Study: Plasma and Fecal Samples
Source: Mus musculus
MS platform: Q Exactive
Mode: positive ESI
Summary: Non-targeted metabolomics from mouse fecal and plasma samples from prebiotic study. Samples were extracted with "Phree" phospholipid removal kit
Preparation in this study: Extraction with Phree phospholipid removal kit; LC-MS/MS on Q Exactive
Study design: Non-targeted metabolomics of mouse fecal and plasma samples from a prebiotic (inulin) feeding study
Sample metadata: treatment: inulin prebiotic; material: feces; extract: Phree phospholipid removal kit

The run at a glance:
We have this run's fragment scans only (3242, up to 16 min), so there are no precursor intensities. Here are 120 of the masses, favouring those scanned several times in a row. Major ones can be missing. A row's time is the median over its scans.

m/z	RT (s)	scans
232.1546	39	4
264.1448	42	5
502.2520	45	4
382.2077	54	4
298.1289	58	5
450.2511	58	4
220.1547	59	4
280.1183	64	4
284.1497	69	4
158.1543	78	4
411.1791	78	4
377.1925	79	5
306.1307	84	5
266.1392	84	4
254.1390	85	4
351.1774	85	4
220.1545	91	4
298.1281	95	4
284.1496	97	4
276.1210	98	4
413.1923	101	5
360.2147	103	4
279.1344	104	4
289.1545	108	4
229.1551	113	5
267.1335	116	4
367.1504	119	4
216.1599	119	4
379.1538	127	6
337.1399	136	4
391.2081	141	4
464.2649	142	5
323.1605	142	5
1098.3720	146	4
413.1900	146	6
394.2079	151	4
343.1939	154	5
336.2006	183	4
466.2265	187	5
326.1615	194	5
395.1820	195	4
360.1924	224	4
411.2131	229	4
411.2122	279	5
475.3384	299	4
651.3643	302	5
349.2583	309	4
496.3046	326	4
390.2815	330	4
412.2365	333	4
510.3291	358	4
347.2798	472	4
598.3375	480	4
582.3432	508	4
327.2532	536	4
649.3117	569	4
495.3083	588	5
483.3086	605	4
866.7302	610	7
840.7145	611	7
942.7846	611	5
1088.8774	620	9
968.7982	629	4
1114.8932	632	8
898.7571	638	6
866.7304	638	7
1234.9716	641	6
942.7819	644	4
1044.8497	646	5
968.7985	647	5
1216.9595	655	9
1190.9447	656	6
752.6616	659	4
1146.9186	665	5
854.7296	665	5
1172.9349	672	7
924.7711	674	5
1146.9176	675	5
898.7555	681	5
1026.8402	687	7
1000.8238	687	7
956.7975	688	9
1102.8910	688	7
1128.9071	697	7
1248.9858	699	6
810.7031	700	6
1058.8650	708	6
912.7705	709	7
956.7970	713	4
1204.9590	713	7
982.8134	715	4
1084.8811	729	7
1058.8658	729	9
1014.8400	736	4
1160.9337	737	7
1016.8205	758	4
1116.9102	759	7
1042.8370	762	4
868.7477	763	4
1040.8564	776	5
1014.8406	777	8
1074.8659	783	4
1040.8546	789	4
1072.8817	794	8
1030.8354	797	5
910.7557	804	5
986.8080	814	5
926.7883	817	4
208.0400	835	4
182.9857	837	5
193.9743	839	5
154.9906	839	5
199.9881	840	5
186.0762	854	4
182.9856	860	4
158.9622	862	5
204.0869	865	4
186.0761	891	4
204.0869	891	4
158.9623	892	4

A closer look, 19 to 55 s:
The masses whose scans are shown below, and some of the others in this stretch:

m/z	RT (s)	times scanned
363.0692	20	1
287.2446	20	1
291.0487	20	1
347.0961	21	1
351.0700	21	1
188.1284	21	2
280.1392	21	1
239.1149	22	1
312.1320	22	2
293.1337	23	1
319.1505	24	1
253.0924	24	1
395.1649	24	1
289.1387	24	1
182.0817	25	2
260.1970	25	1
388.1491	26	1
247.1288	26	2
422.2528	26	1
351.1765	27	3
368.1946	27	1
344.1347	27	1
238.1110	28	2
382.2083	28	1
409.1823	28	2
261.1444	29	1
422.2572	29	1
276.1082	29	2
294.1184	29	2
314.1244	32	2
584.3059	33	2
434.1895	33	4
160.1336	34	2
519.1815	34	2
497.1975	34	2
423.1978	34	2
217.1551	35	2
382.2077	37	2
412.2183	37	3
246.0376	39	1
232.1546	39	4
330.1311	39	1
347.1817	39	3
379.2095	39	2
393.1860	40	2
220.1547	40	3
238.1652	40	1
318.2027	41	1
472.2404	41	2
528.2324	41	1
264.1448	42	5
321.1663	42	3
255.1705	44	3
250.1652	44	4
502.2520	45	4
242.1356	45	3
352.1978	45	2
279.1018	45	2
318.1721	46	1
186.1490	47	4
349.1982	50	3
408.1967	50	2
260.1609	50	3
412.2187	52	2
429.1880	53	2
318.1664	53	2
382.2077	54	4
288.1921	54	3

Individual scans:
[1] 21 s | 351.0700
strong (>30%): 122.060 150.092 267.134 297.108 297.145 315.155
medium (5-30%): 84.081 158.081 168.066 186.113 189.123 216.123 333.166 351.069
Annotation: By mass alone: 158.081 C7H12NO3+, 150.092 C9H12NO+, 122.060 C7H8NO+, 84.081 C5H10N+. Formula: undetermined. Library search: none.

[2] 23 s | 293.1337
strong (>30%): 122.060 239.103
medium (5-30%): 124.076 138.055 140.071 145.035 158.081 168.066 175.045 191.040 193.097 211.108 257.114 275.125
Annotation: C11H21N2O7+; most likely C11H20N2O7 as [M+H]+. No structure assigned. Estimated probability 0.83.
Peak assignments:
122.060 C7H8NO+
124.076 C7H10NO+
138.055 C7H8NO2+
140.071 C7H10NO2+
158.081 C7H12NO3+
168.066 C8H10NO3+
193.097 C10H13N2O2+
211.108 C10H15N2O3+
239.103 C11H15N2O4+ (3 H2O lost)
257.114 C11H17N2O5+ (2 H2O lost)
275.125 C11H19N2O6+ (H2O lost)

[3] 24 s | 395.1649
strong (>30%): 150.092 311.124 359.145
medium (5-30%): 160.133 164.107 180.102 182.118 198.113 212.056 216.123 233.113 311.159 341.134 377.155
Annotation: Losses from the precursor: H2O to 377.155, 2 H2O to 359.145, 3 H2O to 341.134, C6H10O5 to 233.113. By mass alone: 164.107 C10H14NO+, 150.092 C9H12NO+. Formula: undetermined. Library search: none.

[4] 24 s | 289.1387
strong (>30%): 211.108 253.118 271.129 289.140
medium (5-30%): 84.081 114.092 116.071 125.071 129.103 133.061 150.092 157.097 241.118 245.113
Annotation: C12H21N2O6+; most likely C12H20N2O6 as [M+H]+. No structure assigned. Estimated probability 0.73.
Peak assignments:
84.081 C5H10N+
114.092 C6H12NO+
116.071 C5H10NO2+
125.071 C6H9N2O+
129.103 C6H13N2O+
133.061 C4H9N2O3+
150.092 C9H12NO+
157.097 C7H13N2O2+
211.108 C10H15N2O3+ (C2H6O3 lost)
241.118 C11H17N2O4+ (CH4O2 lost)
245.113 C10H17N2O5+ (C2H4O lost)
253.118 C12H17N2O4+ (2 H2O lost)
271.129 C12H19N2O5+ (H2O lost)
289.140 C12H21N2O6+ (precursor)
Possible structures for C12H20N2O6 [M+H]+ (probability):
COC1=C(NC(C(=O)O)C(C)O)CC(O)(CO)CC1=N 0.24
none of these 0.76

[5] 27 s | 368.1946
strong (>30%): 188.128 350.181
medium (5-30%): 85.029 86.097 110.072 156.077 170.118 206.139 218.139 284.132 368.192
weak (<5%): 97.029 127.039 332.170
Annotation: By mass alone: 170.118 C9H16NO2+, 156.077 C6H10N3O2+, 110.072 C5H8N3+, 86.097 C5H12N+, 85.029 C4H5O2+. Formula: undetermined. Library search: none.

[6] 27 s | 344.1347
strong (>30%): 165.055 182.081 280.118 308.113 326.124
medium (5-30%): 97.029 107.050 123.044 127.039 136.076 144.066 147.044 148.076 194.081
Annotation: C15H22NO8+; most likely C15H21NO8 as [M+H]+. No structure assigned. Estimated probability 0.99. Class: Carboxylic acids and derivatives.
Peak assignments:
97.029 C5H5O2+
107.050 C7H7O+
123.044 C7H7O2+
127.039 C6H7O3+
136.076 C8H10NO+
144.066 C6H10NO3+
147.044 C9H7O2+
148.076 C9H10NO+
165.055 C9H9O3+
182.081 C9H12NO3+
194.081 C10H12NO3+
280.118 C14H18NO5+ (CH2O2 + H2O lost)
308.113 C15H18NO6+ (2 H2O lost)
326.124 C15H20NO7+ (H2O lost)
Possible structures for C15H21NO8 [M+H]+ (probability):
N-(1-deoxy-fructopyranos-1-yl)-tyrosine betaine, O=C(O)C(Cc1ccc(O)cc1)NCC1(O)OCC(O)C(O)C1O 0.18
N-Fructosyl tyrosine, O=C(O)C(Cc1ccc(O)cc1)NCC1(O)OC(CO)C(O)C1O 0.17
O=C(O)C(Cc1ccc(O)cc1)NCC(=O)C(O)C(O)C(O)CO 0.03
none of these 0.62

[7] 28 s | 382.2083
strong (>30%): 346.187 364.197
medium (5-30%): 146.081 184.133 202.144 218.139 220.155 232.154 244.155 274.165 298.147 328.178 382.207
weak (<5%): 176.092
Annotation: C16H32NO9+; most likely C16H31NO9 as [M+H]+. No structure assigned. This scan alone may not settle the call. Estimated probability 0.83.
Peak assignments:
146.081 C6H12NO3+
176.092 C7H14NO4+
184.133 C10H18NO2+
202.144 C10H20NO3+
218.139 C10H20NO4+
220.155 C10H22NO4+
232.154 C11H22NO4+
244.155 C12H22NO4+
274.165 C13H24NO5+
346.187 C16H28NO7+ (2 H2O lost)
364.197 C16H30NO8+ (H2O lost)
382.207 C16H32NO9+ (precursor)

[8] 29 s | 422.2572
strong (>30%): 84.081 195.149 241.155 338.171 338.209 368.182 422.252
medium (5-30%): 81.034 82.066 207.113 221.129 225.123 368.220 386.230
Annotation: By mass alone: 84.081 C5H10N+, 82.066 C5H8N+, 81.034 C5H5O+. Formula: undetermined. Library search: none.

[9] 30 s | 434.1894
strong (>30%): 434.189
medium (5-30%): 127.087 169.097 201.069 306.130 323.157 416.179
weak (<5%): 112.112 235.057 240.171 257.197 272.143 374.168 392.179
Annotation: C17H32N5O4S2+; most likely C17H31N5O4S2 as [M+H]+. No structure assigned. Estimated probability 0.86. Class: Carboxylic acids and derivatives.
Peak assignments:
112.112 C7H14N+
127.087 C6H11N2O+
169.097 C8H13N2O2+
235.057 C8H15N2O2S2+
240.171 C12H22N3O2+
257.197 C12H25N4O2+
272.143 C12H22N3O2S+
306.130 C12H24N3O2S2+
323.157 C12H27N4O2S2+
374.168 C15H28N5O2S2+ (C2H4O2 lost)
392.179 C15H30N5O3S2+ (C2H2O lost)
416.179 C17H30N5O3S2+ (H2O lost)
434.189 C17H32N5O4S2+ (precursor)

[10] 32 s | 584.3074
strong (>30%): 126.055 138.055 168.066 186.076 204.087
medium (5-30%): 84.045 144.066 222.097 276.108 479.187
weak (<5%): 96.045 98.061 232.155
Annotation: Ranked ion formulas (unconfirmed): C29H46NO11+, score 0.73. Assuming C29H46NO11+: fragment formulas: 276.108 C11H18NO7+, 222.097 C8H16NO6+, 204.087 C8H14NO5+, 186.076 C8H12NO4+, 168.066 C8H10NO3+. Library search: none.

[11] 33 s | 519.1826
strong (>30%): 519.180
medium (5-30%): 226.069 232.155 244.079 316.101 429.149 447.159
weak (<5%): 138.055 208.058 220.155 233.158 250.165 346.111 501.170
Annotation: Likely (NAG)(NAM)-None, CC(=O)NC1C(OC2C(CO)OC(O)C(NC(C)=O)C2OC(C)C(=O)O)OC(CO)C(O)C1O (C19H32N2O13, [M+Na]+). Estimated probability 0.74. Class: Organooxygen compounds.
Peak assignments:
138.055 C7H8NO2+
208.058 C8H11NNaO4+
220.155 C10H22NO4+
226.069 C8H13NNaO5+
232.155 C11H22NO4+
244.079 C8H15NNaO6+
250.165 C11H24NO5+
316.101 C11H19NNaO8+
346.111 C12H21NNaO9+
429.149 C16H26N2NaO10+ (C3H6O3 lost)
447.159 C16H28N2NaO11+ (C3H4O2 lost)
501.170 C19H30N2NaO12+ (H2O lost)
519.180 C19H32N2NaO13+ (precursor)
Possible structures for C19H32N2O13 [M+Na]+ (probability):
(NAG)(NAM)-None, CC(=O)NC1C(OC2C(CO)OC(O)C(NC(C)=O)C2OC(C)C(=O)O)OC(CO)C(O)C1O 0.74
CC(=O)NC(C=O)C(OC(C)C(=O)O)C(OC1OC(CO)C(O)C(O)C1NC(C)=O)C(O)CO 0.10
beta-MurNAc-(1->4)-GlcpNAc, CC(=O)NC1C(O)OC(CO)C(OC2OC(CO)C(O)C(OC(C)C(=O)O)C2NC(C)=O)C1O 0.03
none of these 0.13

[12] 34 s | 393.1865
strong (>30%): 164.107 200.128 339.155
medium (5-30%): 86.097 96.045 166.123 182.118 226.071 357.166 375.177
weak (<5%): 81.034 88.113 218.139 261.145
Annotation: Tentative composition C16H29N2O9+. Estimated probability 0.59.
Peak assignments:
81.034 C5H5O+
86.097 C5H12N+
88.113 C5H14N+
96.045 C5H6NO+
164.107 C10H14NO+
166.123 C10H16NO+
182.118 C10H16NO2+
200.128 C10H18NO3+
218.139 C10H20NO4+
261.145 C11H21N2O5+
339.155 C16H23N2O6+ (3 H2O lost)
357.166 C16H25N2O7+ (2 H2O lost)
375.177 C16H27N2O8+ (H2O lost)
Possible structures for C16H28N2O9 [M+H]+ (probability):
CC(C)CC(NCC1(O)OCC(O)C1O)C(=O)NC(CCC(=O)O)C(=O)O (in silico) 0.12
none of these 0.88

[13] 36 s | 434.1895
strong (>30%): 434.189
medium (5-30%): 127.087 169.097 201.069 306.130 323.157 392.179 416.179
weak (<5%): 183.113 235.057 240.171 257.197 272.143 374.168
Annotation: C17H32N5O4S2+; most likely C17H31N5O4S2 as [M+H]+. No structure assigned. Estimated probability 0.85.
Peak assignments:
127.087 C6H11N2O+
169.097 C8H13N2O2+
183.113 C9H15N2O2+
235.057 C8H15N2O2S2+
240.171 C12H22N3O2+
257.197 C12H25N4O2+
272.143 C12H22N3O2S+
306.130 C12H24N3O2S2+
323.157 C12H27N4O2S2+
374.168 C15H28N5O2S2+ (C2H4O2 lost)
392.179 C15H30N5O3S2+ (C2H2O lost)
416.179 C17H30N5O3S2+ (H2O lost)
434.189 C17H32N5O4S2+ (precursor)

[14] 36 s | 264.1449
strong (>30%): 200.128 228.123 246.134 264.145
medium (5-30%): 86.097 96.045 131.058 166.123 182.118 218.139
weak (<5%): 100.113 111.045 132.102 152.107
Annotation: [M+H]+ of C11H21NO6; a weak lead is 3,4,5,6-tetrahydroxy-N-(3-methylbutyl)oxane-2-carboxamide, CC(C)CCNC(=O)C1OC(O)C(O)C(O)C1O or something close to it. Estimated probability 0.55.
Peak assignments:
86.097 C5H12N+
96.045 C5H6NO+
166.123 C10H16NO+
182.118 C10H16NO2+
200.128 C10H18NO3+ (CH2O2 + H2O lost)
218.139 C10H20NO4+ (CH2O2 lost)
228.123 C11H18NO4+ (2 H2O lost)
246.134 C11H20NO5+ (H2O lost)
264.145 C11H22NO6+ (precursor)

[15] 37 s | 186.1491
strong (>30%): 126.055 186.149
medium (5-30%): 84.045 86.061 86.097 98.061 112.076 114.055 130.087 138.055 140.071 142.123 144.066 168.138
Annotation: Composition C10H20NO2+; not identified further. Estimated probability 0.97.
Peak assignments:
84.045 C4H6NO+
86.061 C4H8NO+
86.097 C5H12N+
98.061 C5H8NO+ (C5H12O lost)
112.076 C6H10NO+ (C4H10O lost)
114.055 C5H8NO2+ (C5H12 lost)
130.087 C6H12NO2+ (C4H8 lost)
142.123 C8H16NO+ (C2H4O lost)
168.138 C10H18NO+ (H2O lost)
186.149 C10H20NO2+ (precursor)

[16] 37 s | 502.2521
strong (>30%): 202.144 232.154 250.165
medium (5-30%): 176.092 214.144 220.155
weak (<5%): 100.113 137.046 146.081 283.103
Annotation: Ranked ion formulas (unconfirmed): C20H40NO13+, score 0.10. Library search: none.

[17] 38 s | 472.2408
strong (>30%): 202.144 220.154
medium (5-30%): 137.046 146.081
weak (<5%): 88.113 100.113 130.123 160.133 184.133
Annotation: By mass alone: 146.081 C6H12NO3+, 137.046 C5H5N4O+. Ranked ion formulas (unconfirmed): C20H34N5O8+, score 0.24; C19H38NO12+, score 0.19. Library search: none.

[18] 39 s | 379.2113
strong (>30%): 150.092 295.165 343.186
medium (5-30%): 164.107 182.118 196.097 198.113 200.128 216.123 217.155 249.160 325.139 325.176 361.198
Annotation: By mass alone: 164.107 C10H14NO+, 150.092 C9H12NO+. Formula: undetermined. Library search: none.

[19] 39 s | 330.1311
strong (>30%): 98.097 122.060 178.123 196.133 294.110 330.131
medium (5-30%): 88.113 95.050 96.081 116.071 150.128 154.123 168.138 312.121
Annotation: Losses from the precursor: H2O to 312.121, 2 H2O to 294.110. Ranked ion formulas (unconfirmed): C13H20N3O7+, score 0.51; C16H21NNaO5+, score 0.28; C14H24N3O2S2+, score 0.10. If right, neutral C13H19N3O7, [M+H]+. Assuming C13H20N3O7+: assigned ions: 312.121 C13H18N3O6+, 294.110 C13H16N3O5+, 196.133 C11H18NO2+, 178.123 C11H16NO+, 168.138 C10H18NO+, 154.123 C9H16NO+, 150.128 C10H16N+, 122.060 C7H8NO+, 116.071 C5H10NO2+, 98.097 C6H12N+, 96.081 C6H10N+, 95.050 C6H7O+, 88.113 C5H14N+. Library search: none.

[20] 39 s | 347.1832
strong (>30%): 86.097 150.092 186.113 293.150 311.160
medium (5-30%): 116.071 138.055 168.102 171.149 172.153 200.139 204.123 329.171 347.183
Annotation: C15H27N2O7+; most likely C15H26N2O7 as [M+H]+. No structure assigned. Estimated probability 0.72.
Peak assignments:
86.097 C5H12N+
116.071 C5H10NO2+
138.055 C7H8NO2+
150.092 C9H12NO+
168.102 C9H14NO2+
171.149 C9H19N2O+
186.113 C9H16NO3+
204.123 C9H18NO4+
293.150 C15H21N2O4+ (3 H2O lost)
311.160 C15H23N2O5+ (2 H2O lost)
329.171 C15H25N2O6+ (H2O lost)
347.183 C15H27N2O7+ (precursor)

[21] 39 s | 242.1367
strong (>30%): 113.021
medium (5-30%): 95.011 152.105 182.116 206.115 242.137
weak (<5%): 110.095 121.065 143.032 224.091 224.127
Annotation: C10H21NNaO4+; most likely C10H21NO4 as [M+Na]+. No structure assigned. Estimated probability 0.87.
Peak assignments:
95.011 C3H4NaO2+
113.021 C3H6NaO3+
121.065 C8H9O+
152.105 C7H15NNaO+ (C3H6O3 lost)
182.116 C8H17NNaO2+ (C2H4O2 lost)
242.137 C10H21NNaO4+ (precursor)

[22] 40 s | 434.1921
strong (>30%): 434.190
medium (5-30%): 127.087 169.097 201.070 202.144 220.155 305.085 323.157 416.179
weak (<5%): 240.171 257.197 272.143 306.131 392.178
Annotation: By mass alone: 169.097 C8H13N2O2+, 127.087 C6H11N2O+. Formula: undetermined. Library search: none.

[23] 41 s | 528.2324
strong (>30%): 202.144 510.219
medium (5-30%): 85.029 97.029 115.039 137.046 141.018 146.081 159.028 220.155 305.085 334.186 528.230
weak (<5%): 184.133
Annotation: C21H38NO14+; most likely C21H37NO14 as [M+H]+. No structure assigned. Estimated probability 0.74.
Peak assignments:
85.029 C4H5O2+
97.029 C5H5O2+
115.039 C5H7O3+
141.018 C6H5O4+
146.081 C6H12NO3+
184.133 C10H18NO2+
202.144 C10H20NO3+
220.155 C10H22NO4+
334.186 C15H28NO7+
510.219 C21H36NO13+ (H2O lost)
528.230 C21H38NO14+ (precursor)

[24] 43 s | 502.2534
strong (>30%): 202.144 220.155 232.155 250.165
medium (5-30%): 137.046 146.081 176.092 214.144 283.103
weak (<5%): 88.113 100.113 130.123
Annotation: By mass alone: 146.081 C6H12NO3+, 137.046 C5H5N4O+. Formula: undetermined. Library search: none.

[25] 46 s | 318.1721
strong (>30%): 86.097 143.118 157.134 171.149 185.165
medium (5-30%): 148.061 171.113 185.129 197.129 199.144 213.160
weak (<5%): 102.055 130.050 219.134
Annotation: By mass alone: 86.097 C5H12N+. Formula: undetermined. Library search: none.

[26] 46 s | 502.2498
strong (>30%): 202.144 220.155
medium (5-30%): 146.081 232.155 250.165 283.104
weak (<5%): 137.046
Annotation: Ranked ion formulas (unconfirmed): C20H40NO13+, score 0.82. If right, neutral C20H36O13, [M+NH4]+. Assuming C20H40NO13+: assigned product ions: 283.104 C10H19O9+, 250.165 C11H24NO5+, 232.155 C11H22NO4+, 220.155 C10H22NO4+, 202.144 C10H20NO3+. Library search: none.

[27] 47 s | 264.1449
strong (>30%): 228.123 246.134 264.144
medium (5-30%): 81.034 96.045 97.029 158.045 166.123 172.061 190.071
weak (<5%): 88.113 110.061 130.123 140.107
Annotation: [M+H]+ of C11H21NO6; a weak lead is 3,4,5,6-tetrahydroxy-N-(3-methylbutyl)oxane-2-carboxamide, CC(C)CCNC(=O)C1OC(O)C(O)C(O)C1O or something close to it. Estimated probability 0.58.
Peak assignments:
81.034 C5H5O+
96.045 C5H6NO+
97.029 C5H5O2+
166.123 C10H16NO+
190.071 C7H12NO5+ (C4H10O lost)
228.123 C11H18NO4+ (2 H2O lost)
246.134 C11H20NO5+ (H2O lost)
264.144 C11H22NO6+ (precursor)

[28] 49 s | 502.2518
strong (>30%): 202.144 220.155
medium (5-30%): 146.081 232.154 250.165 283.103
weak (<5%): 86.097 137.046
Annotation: By mass alone: 146.081 C6H12NO3+. Formula: undetermined. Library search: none.

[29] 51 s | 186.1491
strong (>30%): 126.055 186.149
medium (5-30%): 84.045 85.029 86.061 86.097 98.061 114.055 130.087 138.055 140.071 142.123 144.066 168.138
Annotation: Composition C10H20NO2+; not identified further. Estimated probability 0.97.
Peak assignments:
84.045 C4H6NO+
85.029 C4H5O2+
86.061 C4H8NO+
86.097 C5H12N+
98.061 C5H8NO+ (C5H12O lost)
114.055 C5H8NO2+ (C5H12 lost)
130.087 C6H12NO2+ (C4H8 lost)
142.123 C8H16NO+ (C2H4O lost)
168.138 C10H18NO+ (H2O lost)
186.149 C10H20NO2+ (precursor)

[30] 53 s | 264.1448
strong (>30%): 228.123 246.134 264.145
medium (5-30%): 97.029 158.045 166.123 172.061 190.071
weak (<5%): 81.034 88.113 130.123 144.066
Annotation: [M+H]+ of C11H21NO6; a weak lead is 3,4,5,6-tetrahydroxy-N-(3-methylbutyl)oxane-2-carboxamide, CC(C)CCNC(=O)C1OC(O)C(O)C(O)C1O or something close to it. Estimated probability 0.58.
Peak assignments:
97.029 C5H5O2+
166.123 C10H16NO+
190.071 C7H12NO5+ (C4H10O lost)
228.123 C11H18NO4+ (2 H2O lost)
246.134 C11H20NO5+ (H2O lost)
264.145 C11H22NO6+ (precursor)

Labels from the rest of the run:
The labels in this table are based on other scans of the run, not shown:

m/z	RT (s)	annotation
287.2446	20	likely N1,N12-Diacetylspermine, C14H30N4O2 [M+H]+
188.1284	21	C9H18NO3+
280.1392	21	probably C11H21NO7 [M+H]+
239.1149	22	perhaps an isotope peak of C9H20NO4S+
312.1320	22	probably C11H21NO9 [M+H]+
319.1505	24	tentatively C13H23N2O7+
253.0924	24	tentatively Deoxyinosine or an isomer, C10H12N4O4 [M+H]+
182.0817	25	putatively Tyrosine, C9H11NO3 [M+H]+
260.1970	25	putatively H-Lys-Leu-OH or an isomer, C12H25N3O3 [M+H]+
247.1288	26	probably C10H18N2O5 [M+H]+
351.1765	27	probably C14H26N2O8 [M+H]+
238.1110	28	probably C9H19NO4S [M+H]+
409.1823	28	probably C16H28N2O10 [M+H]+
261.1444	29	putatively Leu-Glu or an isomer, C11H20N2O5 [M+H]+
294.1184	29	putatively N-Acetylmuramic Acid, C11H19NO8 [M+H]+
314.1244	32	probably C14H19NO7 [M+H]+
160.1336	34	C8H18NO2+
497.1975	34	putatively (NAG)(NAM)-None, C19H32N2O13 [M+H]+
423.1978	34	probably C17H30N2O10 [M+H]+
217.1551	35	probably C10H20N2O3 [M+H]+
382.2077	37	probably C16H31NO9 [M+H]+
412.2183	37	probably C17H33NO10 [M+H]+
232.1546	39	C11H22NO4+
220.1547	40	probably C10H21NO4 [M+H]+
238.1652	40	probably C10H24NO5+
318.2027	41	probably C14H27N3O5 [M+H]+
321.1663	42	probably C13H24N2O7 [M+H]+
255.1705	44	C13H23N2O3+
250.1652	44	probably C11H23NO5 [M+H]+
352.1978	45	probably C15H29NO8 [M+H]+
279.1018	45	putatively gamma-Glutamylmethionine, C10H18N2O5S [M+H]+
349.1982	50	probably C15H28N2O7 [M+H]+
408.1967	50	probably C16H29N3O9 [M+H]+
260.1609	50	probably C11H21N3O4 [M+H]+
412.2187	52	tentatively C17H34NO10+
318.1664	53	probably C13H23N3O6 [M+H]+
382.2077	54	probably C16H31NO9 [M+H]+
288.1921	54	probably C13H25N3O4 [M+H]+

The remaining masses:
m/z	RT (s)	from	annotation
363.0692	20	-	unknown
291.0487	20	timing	probably [M+K]+ of the molecule that gives 253.0924 (tentatively Deoxyinosine or an isomer)
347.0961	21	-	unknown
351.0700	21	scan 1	unknown
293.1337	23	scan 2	probably C11H20N2O7 [M+H]+
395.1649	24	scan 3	unknown
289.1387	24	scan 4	probably C12H20N2O6 [M+H]+
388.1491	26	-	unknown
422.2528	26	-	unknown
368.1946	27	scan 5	unknown
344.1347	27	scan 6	probably C15H21NO8 [M+H]+
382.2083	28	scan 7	probably C16H31NO9 [M+H]+
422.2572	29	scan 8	unknown
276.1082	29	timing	probably [M+H-H2O]+ of the molecule that gives 294.1184 (putatively N-Acetylmuramic Acid)
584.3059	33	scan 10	unknown
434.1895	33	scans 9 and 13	probably C17H31N5O4S2 [M+H]+
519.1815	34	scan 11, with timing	probably [M+Na]+ of the molecule that gives 497.1975 (putatively (NAG)(NAM)-None)
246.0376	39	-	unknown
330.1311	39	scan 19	unknown
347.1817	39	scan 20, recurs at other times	probably C15H26N2O7 [M+H]+ (perhaps background, or a peak's tail)
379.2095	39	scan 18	unknown
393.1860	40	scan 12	tentatively C16H29N2O9+
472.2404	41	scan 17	unknown
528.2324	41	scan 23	probably C21H37NO14 [M+H]+
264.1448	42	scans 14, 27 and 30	tentatively 3,4,5,6-tetrahydroxy-N-(3-methylbutyl)oxane-2-carboxamide or an isomer, C11H21NO6 [M+H]+
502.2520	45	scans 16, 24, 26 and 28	unknown
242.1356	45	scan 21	probably C10H21NO4 [M+Na]+
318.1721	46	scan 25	unknown
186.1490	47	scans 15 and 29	C10H20NO2+
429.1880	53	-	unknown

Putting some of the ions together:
- At 24 s, 2 masses probably come from one molecule, tentatively Deoxyinosine or an isomer (C10H12N4O4): 253.0924 [M+H]+ and 291.0487 [M+K]+.
- At 29 s, 2 masses probably come from one molecule, putatively N-Acetylmuramic Acid (C11H19NO8): 294.1184 [M+H]+ and 276.1082 [M+H-H2O]+.
- At 34 s, 2 masses probably come from one molecule, putatively (NAG)(NAM)-None (C19H32N2O13): 497.1975 [M+H]+ and 519.1815 [M+Na]+.